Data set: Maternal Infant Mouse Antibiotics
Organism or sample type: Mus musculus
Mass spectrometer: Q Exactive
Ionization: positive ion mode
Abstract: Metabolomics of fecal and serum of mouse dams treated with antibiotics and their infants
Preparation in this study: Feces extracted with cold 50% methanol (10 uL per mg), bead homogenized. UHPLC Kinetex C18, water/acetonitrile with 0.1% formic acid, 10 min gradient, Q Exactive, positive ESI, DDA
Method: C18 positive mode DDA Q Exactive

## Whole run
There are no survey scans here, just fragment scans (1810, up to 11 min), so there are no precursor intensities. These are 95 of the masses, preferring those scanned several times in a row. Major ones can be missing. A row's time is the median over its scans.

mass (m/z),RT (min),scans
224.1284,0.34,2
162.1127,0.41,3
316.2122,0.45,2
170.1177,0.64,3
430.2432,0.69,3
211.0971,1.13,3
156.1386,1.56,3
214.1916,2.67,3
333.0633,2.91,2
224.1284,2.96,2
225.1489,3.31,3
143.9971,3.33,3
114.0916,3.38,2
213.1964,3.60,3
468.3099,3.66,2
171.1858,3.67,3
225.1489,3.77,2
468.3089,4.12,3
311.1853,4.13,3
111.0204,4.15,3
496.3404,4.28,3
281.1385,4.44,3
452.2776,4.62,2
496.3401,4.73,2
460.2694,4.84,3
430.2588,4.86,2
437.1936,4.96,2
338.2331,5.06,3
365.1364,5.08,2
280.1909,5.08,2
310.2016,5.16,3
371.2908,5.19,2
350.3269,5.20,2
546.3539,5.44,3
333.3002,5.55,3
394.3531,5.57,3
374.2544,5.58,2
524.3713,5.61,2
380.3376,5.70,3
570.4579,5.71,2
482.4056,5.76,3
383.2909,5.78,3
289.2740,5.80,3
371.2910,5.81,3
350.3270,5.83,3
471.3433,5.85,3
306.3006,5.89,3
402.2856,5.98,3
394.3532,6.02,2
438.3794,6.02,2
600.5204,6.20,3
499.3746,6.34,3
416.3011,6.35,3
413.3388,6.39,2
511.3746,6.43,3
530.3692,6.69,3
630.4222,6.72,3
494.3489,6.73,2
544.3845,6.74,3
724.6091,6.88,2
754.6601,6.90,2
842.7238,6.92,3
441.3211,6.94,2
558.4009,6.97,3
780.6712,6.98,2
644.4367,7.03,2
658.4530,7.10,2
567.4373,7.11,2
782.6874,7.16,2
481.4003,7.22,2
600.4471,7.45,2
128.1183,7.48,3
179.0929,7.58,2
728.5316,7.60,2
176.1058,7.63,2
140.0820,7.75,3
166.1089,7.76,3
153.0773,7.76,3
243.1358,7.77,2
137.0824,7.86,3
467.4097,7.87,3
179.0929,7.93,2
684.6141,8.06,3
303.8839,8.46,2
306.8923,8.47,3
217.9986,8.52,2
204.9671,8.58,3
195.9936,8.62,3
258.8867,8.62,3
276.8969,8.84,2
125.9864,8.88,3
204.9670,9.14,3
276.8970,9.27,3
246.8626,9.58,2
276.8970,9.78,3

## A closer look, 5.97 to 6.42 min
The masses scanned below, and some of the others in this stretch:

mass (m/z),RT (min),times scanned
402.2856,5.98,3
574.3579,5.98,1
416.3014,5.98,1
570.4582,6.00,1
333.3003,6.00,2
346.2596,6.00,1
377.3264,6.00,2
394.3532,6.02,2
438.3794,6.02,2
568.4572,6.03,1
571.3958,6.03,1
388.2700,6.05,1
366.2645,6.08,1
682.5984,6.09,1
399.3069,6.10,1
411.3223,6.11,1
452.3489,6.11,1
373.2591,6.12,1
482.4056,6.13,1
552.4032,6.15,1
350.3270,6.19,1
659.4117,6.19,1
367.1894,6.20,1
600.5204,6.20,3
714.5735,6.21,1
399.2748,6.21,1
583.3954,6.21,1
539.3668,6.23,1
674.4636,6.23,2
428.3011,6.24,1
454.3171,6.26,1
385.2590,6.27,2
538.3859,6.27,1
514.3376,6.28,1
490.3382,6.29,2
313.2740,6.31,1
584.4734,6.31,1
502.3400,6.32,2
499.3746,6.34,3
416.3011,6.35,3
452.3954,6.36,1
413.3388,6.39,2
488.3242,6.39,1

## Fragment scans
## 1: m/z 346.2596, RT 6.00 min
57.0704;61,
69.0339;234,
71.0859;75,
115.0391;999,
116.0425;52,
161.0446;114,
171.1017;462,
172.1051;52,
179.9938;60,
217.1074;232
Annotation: Composition C18H36NO5+; not identified further. (p = 0.98).
Annotated peaks:
  57.0704: C4H9+
  69.0339: C4H5O+
  71.0859: C5H11+
  115.0391: C5H7O3+
  161.0446: C6H9O5+
  171.1017: C9H15O3+
  217.1074: C10H17O5+

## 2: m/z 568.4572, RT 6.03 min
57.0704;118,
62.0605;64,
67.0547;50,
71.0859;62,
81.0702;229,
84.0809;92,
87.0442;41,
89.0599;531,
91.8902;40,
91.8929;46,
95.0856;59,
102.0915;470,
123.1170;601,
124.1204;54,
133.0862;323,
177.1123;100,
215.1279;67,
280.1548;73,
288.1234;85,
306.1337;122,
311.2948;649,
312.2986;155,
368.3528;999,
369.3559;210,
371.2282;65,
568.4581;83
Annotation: Tentative composition C33H62NO6+. (p = 0.68).
Annotated peaks:
  57.0704: C4H9+
  62.0605: C2H8NO+
  67.0547: C5H7+
  71.0859: C5H11+
  81.0702: C6H9+
  84.0809: C5H10N+
  87.0442: C4H7O2+
  95.0856: C7H11+
  102.0915: C5H12NO+
  123.1170: C9H15+
  215.1279: C11H19O4+
  280.1548: C15H22NO4+
  311.2948: C20H39O2+
  368.3528: C23H46NO2+
  568.4581: C33H62NO6+ (precursor)

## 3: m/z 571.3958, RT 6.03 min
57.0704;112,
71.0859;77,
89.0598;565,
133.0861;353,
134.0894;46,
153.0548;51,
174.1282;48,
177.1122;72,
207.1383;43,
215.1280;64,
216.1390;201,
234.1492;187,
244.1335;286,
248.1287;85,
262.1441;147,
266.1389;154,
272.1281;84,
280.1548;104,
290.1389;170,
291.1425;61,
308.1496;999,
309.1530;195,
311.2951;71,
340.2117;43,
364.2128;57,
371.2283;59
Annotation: Tentative composition C30H55N2O8+. A better scan would help confirm this. (p = 0.75).
Annotated peaks:
  57.0704: C4H9+
  71.0859: C5H11+
  153.0548: C8H9O3+
  174.1282: C12H16N+
  207.1383: C13H19O2+
  215.1280: C11H19O4+
  216.1390: C14H18NO+
  234.1492: C14H20NO2+
  244.1335: C15H18NO2+
  248.1287: C14H18NO3+
  262.1441: C15H20NO3+
  266.1389: C14H20NO4+
  272.1281: C16H18NO3+
  280.1548: C15H22NO4+
  290.1389: C16H20NO4+
  308.1496: C16H22NO5+
  311.2951: C20H39O2+
  340.2117: C18H30NO5+

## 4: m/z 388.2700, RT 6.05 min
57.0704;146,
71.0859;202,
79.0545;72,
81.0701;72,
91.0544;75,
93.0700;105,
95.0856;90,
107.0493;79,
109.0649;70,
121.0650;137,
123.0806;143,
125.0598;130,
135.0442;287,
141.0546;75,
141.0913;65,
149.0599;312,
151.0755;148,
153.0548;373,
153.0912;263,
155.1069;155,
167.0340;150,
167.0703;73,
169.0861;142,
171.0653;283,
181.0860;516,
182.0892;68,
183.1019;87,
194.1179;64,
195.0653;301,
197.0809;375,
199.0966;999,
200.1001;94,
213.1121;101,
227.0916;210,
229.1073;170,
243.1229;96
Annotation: Tentative formulas, best first: C20H38NO6+, score 0.86. Under C20H38NO6+: fragments: 243.1229 C12H19O5+, 229.1073 C11H17O5+, 213.1121 C11H17O4+, 199.0966 C10H15O4+, 197.0809 C10H13O4+, 195.0653 C10H11O4+, 194.1179 C11H16NO2+, 183.1019 C10H15O3+, 181.0860 C10H13O3+, 171.0653 C8H11O4+, 169.0861 C9H13O3+, 167.0703 C9H11O3+, 167.0340 C8H7O4+, 155.1069 C9H15O2+, 153.0912 C9H13O2+, 153.0548 C8H9O3+, 151.0755 C9H11O2+, 149.0599 C9H9O2+, 141.0913 C8H13O2+, 141.0546 C7H9O3+, 135.0442 C8H7O2+, 125.0598 C7H9O2+, 123.0806 C8H11O+, 121.0650 C8H9O+, 109.0649 C7H9O+, 107.0493 C7H7O+, 95.0856 C7H11+, 93.0700 C7H9+, 91.0544 C7H7+, 81.0701 C6H9+, 79.0545 C6H7+, 71.0859 C5H11+, 57.0704 C4H9+.

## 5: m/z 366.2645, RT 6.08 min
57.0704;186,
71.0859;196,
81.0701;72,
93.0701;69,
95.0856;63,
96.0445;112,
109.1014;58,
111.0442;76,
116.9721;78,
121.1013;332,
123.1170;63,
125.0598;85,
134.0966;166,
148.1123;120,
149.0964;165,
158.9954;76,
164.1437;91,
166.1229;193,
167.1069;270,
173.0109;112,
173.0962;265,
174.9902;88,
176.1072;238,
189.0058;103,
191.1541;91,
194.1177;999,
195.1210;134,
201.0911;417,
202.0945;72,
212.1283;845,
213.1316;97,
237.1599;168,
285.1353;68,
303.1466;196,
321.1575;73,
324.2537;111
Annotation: C21H36NO4+; most likely C21H35NO4 as [M+H]+. No structure assigned. (p = 0.83).
Annotated peaks:
  57.0704: C4H9+
  71.0859: C5H11+
  81.0701: C6H9+
  93.0701: C7H9+
  95.0856: C7H11+
  96.0445: C5H6NO+
  109.1014: C8H13+
  111.0442: C6H7O2+
  121.1013: C9H13+
  123.1170: C9H15+
  125.0598: C7H9O2+
  134.0966: C9H12N+
  148.1123: C10H14N+
  149.0964: C10H13O+
  164.1437: C11H18N+
  166.1229: C10H16NO+
  167.1069: C10H15O2+
  173.0962: C12H13O+
  176.1072: C11H14NO+
  194.1177: C11H16NO2+
  201.0911: C13H13O2+
  212.1283: C11H18NO3+
  324.2537: C19H34NO3+

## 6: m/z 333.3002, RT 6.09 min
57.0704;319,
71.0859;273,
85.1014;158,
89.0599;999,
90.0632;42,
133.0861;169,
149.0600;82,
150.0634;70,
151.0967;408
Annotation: Tentatively 2-[2-(2-tridecoxyethoxy)ethoxy]ethanol, CCCCCCCCCCCCCOCCOCCOCCO or a related isomer (C19H40O4, [M+H]+). (p = 0.65).
Annotated peaks:
  57.0704: C4H9+
  71.0859: C5H11+
  85.1014: C6H13+
  151.0967: C6H15O4+

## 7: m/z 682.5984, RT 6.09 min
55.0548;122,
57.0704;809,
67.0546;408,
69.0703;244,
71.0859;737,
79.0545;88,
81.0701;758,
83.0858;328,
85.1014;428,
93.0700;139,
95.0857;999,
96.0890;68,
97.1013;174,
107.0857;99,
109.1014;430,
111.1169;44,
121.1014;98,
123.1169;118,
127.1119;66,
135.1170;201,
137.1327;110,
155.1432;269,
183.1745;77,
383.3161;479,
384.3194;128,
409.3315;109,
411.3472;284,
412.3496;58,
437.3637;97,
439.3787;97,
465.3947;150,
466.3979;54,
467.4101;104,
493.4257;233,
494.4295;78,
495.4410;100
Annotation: triacylglycerol; TG 38:1; C41H76O6; [M+NH4]+.
Annotated peaks:
  55.0548: C4H7+
  57.0704: C4H9+
  67.0546: C5H7+
  69.0703: C5H9+
  71.0859: C5H11+
  79.0545: C6H7+
  81.0701: C6H9+
  83.0858: C6H11+
  85.1014: C6H13+
  93.0700: C7H9+
  95.0857: C7H11+
  97.1013: C7H13+
  107.0857: C8H11+
  109.1014: C8H13+
  111.1169: C8H15+
  121.1014: C9H13+
  123.1169: C9H15+
  127.1119: C8H15O+
  135.1170: C10H15+
  137.1327: C10H17+
  155.1432: C10H19O+
  183.1745: C12H23O+
  383.3161: C23H43O4+
  409.3315: C25H45O4+
  411.3472: C25H47O4+
  437.3637: C27H49O4+
  439.3787: C27H51O4+
  465.3947: C29H53O4+
  467.4101: C29H55O4+
  493.4257: C31H57O4+
  495.4410: C31H59O4+

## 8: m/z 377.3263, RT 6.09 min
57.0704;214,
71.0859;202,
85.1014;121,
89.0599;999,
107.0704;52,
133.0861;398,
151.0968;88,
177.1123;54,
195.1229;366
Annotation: Tentatively 2-[2-[2-(2-tridecoxyethoxy)ethoxy]ethoxy]ethanol, CCCCCCCCCCCCCOCCOCCOCCOCCO or a related isomer (C21H44O5, [M+H]+). (p = 0.58). Likely class: Organooxygen compounds.
Annotated peaks:
  57.0704: C4H9+
  71.0859: C5H11+
  85.1014: C6H13+
  107.0704: C4H11O3+
  151.0968: C6H15O4+
  195.1229: C8H19O5+

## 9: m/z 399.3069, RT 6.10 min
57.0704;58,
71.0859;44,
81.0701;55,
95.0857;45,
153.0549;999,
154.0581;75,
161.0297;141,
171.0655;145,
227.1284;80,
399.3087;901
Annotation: Small ions: 171.0655 C8H11O4+, 153.0549 C8H9O3+, 81.0701 C6H9+, 57.0704 C4H9+.

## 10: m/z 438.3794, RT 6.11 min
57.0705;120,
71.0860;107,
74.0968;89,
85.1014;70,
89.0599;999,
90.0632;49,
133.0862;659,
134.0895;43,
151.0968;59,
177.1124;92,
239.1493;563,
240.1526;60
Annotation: C23H52NO6+; most likely C23H48O6 as [M+NH4]+. No structure assigned. (p = 0.90). Likely class: Organooxygen compounds.
Candidates for C23H48O6 [M+NH4]+, with the chance of each:
  2-[2-[2-[2-(2-tridecoxyethoxy)ethoxy]ethoxy]ethoxy]ethanol, CCCCCCCCCCCCCOCCOCCOCCOCCOCCO, p=0.13
  CCCCCCCCCCCC(C)OCCOCCOCCOCCOCCO (in silico), p=0.08
  CCCCCCCC(CCCCC)OCCOCCOCCOCCOCCO, p=0.03
  something else, p=0.76
Annotated peaks:
  57.0705: C4H9+
  71.0860: C5H11+
  85.1014: C6H13+
  151.0968: C6H15O4+
  239.1493: C10H23O6+

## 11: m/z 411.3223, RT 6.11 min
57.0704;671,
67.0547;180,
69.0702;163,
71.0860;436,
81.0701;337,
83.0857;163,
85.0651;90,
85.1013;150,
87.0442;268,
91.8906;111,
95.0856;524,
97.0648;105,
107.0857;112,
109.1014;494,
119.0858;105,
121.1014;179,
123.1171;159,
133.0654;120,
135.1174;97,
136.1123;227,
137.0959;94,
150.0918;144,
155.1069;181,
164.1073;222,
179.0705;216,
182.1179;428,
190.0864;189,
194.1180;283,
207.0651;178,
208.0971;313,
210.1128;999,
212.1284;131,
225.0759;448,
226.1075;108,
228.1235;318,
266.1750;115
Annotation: Tentative composition C23H43N2O4+. This ion alone may not settle the call. (p = 0.66).
Annotated peaks:
  57.0704: C4H9+
  67.0547: C5H7+
  69.0702: C5H9+
  71.0860: C5H11+
  81.0701: C6H9+
  83.0857: C6H11+
  85.0651: C5H9O+
  85.1013: C6H13+
  87.0442: C4H7O2+
  95.0856: C7H11+
  97.0648: C6H9O+
  107.0857: C8H11+
  109.1014: C8H13+
  119.0858: C9H11+
  121.1014: C9H13+
  123.1171: C9H15+
  133.0654: C9H9O+
  135.1174: C10H15+
  136.1123: C9H14N+
  137.0959: C9H13O+
  150.0918: C9H12NO+
  155.1069: C9H15O2+
  164.1073: C10H14NO+
  179.0705: C10H11O3+
  182.1179: C10H16NO2+
  190.0864: C11H12NO2+
  194.1180: C11H16NO2+
  207.0651: C11H11O4+
  208.0971: C11H14NO3+
  210.1128: C11H16NO3+
  212.1284: C11H18NO3+
  226.1075: C11H16NO4+
  228.1235: C11H18NO4+
  266.1750: C15H24NO3+

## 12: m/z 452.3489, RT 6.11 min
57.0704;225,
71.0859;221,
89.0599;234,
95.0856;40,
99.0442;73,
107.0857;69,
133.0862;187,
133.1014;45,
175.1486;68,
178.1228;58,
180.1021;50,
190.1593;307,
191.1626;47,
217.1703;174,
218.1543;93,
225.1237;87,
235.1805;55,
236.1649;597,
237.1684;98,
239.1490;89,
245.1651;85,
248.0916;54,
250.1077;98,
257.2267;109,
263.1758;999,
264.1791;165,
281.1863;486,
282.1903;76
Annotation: Small ions: 133.0862 C6H13O3+, 107.0857 C8H11+, 99.0442 C5H7O2+, 89.0599 C4H9O2+, 71.0859 C5H11+, 57.0704 C4H9+.

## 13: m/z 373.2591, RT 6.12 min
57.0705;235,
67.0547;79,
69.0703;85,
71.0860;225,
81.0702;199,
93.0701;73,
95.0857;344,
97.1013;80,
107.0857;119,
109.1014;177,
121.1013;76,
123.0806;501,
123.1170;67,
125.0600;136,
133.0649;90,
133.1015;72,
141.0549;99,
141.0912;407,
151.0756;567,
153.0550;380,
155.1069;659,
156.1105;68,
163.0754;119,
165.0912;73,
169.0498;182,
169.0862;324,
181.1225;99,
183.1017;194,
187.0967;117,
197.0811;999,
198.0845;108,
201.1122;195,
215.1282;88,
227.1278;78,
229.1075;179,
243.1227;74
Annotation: C20H37O6+; most likely C20H36O6 as [M+H]+. No structure assigned. (p = 0.97).
Annotated peaks:
  57.0705: C4H9+
  67.0547: C5H7+
  69.0703: C5H9+
  71.0860: C5H11+
  81.0702: C6H9+
  93.0701: C7H9+
  95.0857: C7H11+
  97.1013: C7H13+
  107.0857: C8H11+
  109.1014: C8H13+
  121.1013: C9H13+
  123.0806: C8H11O+
  123.1170: C9H15+
  125.0600: C7H9O2+
  133.0649: C9H9O+
  133.1015: C10H13+
  141.0549: C7H9O3+
  141.0912: C8H13O2+
  151.0756: C9H11O2+
  153.0550: C8H9O3+
  155.1069: C9H15O2+
  163.0754: C10H11O2+
  165.0912: C10H13O2+
  169.0498: C8H9O4+
  169.0862: C9H13O3+
  181.1225: C11H17O2+
  183.1017: C10H15O3+
  187.0967: C9H15O4+
  197.0811: C10H13O4+
  201.1122: C10H17O4+
  215.1282: C11H19O4+
  227.1278: C12H19O4+
  229.1075: C11H17O5+
  243.1227: C12H19O5+

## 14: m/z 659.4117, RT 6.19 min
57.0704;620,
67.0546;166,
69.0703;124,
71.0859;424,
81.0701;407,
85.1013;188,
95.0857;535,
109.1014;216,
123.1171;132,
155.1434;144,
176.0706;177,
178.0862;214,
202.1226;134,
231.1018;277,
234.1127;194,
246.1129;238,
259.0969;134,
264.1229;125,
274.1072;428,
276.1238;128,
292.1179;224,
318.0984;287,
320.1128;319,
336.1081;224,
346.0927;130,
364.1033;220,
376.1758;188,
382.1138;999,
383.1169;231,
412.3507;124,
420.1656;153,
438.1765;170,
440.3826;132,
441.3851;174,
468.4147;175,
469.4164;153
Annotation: Small ions: 155.1434 C10H19O+, 123.1171 C9H15+, 109.1014 C8H13+, 95.0857 C7H11+, 85.1013 C6H13+, 81.0701 C6H9+, 71.0859 C5H11+, 69.0703 C5H9+, 67.0546 C5H7+, 57.0704 C4H9+.

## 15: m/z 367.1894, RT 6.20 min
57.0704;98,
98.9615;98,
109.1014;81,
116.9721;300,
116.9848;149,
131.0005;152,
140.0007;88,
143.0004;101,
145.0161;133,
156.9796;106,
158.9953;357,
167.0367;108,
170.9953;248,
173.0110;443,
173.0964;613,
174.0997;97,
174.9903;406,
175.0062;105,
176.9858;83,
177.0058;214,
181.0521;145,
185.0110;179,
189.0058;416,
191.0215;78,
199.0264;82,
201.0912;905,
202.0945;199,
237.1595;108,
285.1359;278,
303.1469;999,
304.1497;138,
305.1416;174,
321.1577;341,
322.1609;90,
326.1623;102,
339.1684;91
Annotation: Small ions: 109.1014 C8H13+, 57.0704 C4H9+.

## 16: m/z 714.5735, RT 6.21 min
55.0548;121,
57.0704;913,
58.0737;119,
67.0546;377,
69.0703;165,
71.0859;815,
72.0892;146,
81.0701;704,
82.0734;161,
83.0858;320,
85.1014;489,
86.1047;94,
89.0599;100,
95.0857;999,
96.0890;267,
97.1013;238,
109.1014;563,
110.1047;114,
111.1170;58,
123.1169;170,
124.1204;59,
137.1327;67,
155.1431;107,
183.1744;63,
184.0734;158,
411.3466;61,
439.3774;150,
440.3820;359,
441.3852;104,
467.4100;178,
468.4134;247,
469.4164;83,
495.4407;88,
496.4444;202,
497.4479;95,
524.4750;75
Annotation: Tentative composition C43H78NaO6+.

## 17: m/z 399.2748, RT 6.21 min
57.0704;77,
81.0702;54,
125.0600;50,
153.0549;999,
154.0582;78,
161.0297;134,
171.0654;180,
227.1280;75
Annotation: Composition C22H39O6+; not identified further. This ion alone may not settle the call. (p = 0.90).
Annotated peaks:
  57.0704: C4H9+
  81.0702: C6H9+
  125.0600: C7H9O2+
  153.0549: C8H9O3+
  171.0654: C8H11O4+
  227.1280: C12H19O4+

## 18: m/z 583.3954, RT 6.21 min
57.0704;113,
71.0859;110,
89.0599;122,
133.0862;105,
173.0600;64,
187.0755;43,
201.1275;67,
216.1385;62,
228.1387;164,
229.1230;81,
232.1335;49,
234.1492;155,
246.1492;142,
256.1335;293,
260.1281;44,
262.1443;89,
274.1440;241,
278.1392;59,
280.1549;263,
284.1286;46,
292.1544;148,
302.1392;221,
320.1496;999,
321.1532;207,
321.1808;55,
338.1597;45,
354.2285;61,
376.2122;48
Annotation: Tentative formulas, best first: C31H55N2O8+, score 0.74. Under C31H55N2O8+: assigned ions: 354.2285 C19H32NO5+, 338.1597 C17H24NO6+, 321.1808 C17H25N2O4+, 320.1496 C17H22NO5+, 302.1392 C17H20NO4+, 292.1544 C16H22NO4+, 284.1286 C17H18NO3+, 280.1549 C15H22NO4+, 278.1392 C15H20NO4+, 274.1440 C16H20NO3+, 262.1443 C15H20NO3+, 260.1281 C15H18NO3+, 256.1335 C16H18NO2+, 246.1492 C15H20NO2+, 234.1492 C14H20NO2+, 232.1335 C14H18NO2+, 229.1230 C15H17O2+, 228.1387 C15H18NO+, 216.1385 C14H18NO+, 201.1275 C14H17O+, 187.0755 C12H11O2+, 173.0600 C11H9O2+, 71.0859 C5H11+, 57.0704 C4H9+.

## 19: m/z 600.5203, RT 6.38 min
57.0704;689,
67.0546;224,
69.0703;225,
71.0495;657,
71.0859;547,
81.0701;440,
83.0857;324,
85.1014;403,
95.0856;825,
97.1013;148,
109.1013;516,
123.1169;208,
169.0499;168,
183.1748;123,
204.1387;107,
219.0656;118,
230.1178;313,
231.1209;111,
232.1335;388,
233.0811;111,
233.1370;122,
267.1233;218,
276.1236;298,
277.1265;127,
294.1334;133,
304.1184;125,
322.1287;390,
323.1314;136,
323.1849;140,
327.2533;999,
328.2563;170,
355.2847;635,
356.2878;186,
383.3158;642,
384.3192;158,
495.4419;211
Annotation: Composition C35H70NO6+; not identified further. (p = 1.00). Likely class: Glycerolipids.
Annotated peaks:
  57.0704: C4H9+
  67.0546: C5H7+
  69.0703: C5H9+
  71.0495: C4H7O+
  71.0859: C5H11+
  81.0701: C6H9+
  83.0857: C6H11+
  85.1014: C6H13+
  95.0856: C7H11+
  97.1013: C7H13+
  109.1013: C8H13+
  123.1169: C9H15+
  169.0499: C8H9O4+
  183.1748: C12H23O+
  204.1387: C13H18NO+
  232.1335: C14H18NO2+
  327.2533: C19H35O4+
  355.2847: C21H39O4+
  383.3158: C23H43O4+
  495.4419: C31H59O4+

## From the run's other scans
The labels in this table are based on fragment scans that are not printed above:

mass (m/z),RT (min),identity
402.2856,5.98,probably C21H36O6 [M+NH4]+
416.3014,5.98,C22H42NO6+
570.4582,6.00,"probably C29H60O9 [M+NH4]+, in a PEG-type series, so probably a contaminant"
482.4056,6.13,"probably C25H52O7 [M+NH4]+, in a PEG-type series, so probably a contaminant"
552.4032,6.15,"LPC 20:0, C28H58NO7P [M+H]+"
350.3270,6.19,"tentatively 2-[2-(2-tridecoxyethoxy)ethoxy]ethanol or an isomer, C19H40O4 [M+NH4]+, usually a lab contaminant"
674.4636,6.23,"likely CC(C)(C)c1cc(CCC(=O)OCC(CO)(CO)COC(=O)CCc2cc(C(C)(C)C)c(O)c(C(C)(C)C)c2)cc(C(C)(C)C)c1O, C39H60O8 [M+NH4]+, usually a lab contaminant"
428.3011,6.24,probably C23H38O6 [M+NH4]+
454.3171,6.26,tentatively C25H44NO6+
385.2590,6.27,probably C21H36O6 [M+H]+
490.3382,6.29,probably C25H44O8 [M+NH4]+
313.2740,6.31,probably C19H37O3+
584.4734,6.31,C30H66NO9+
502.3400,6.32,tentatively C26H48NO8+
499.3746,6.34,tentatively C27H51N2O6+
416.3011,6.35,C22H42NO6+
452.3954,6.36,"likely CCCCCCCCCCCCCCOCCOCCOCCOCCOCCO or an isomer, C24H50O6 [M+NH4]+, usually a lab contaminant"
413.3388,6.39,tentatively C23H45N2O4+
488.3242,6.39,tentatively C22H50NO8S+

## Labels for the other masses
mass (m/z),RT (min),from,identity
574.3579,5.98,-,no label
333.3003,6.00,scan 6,"tentatively 2-[2-(2-tridecoxyethoxy)ethoxy]ethanol or an isomer, C19H40O4 [M+H]+, usually a lab contaminant"
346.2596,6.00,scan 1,C18H36NO5+
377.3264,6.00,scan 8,"tentatively 2-[2-[2-(2-tridecoxyethoxy)ethoxy]ethoxy]ethanol or an isomer, C21H44O5 [M+H]+, usually a lab contaminant"
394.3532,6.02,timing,"probably [M+NH4]+ of the molecule that gives 377.3264 (C21H44O5), usually a lab contaminant"
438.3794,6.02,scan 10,"probably C23H48O6 [M+NH4]+, in a PEG-type series, so probably a contaminant"
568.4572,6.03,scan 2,tentatively C33H62NO6+
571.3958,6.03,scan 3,tentatively C30H55N2O8+
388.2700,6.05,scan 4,no label
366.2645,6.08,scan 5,probably C21H35NO4 [M+H]+
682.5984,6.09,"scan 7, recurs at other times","TG 38:1, C41H76O6 [M+NH4]+ (perhaps background, or a peak's tail)"
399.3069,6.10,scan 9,no label
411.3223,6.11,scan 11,tentatively C23H43N2O4+
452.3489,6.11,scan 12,no label
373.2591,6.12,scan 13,probably C20H36O6 [M+H]+
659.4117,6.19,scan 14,no label
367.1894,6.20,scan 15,no label
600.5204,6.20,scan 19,C35H70NO6+
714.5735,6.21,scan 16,perhaps an isotope peak of C43H78NaO6+
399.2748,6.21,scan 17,probably C22H39O6+
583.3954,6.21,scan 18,no label
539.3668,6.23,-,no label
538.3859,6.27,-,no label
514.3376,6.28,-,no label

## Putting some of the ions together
- At 6.00 min, 2 masses probably come from one molecule, tentatively 2-[2-[2-(2-tridecoxyethoxy)ethoxy]ethoxy]ethanol or an isomer (C21H44O5), usually a lab contaminant: 377.3264 [M+H]+ and 394.3532 [M+NH4]+.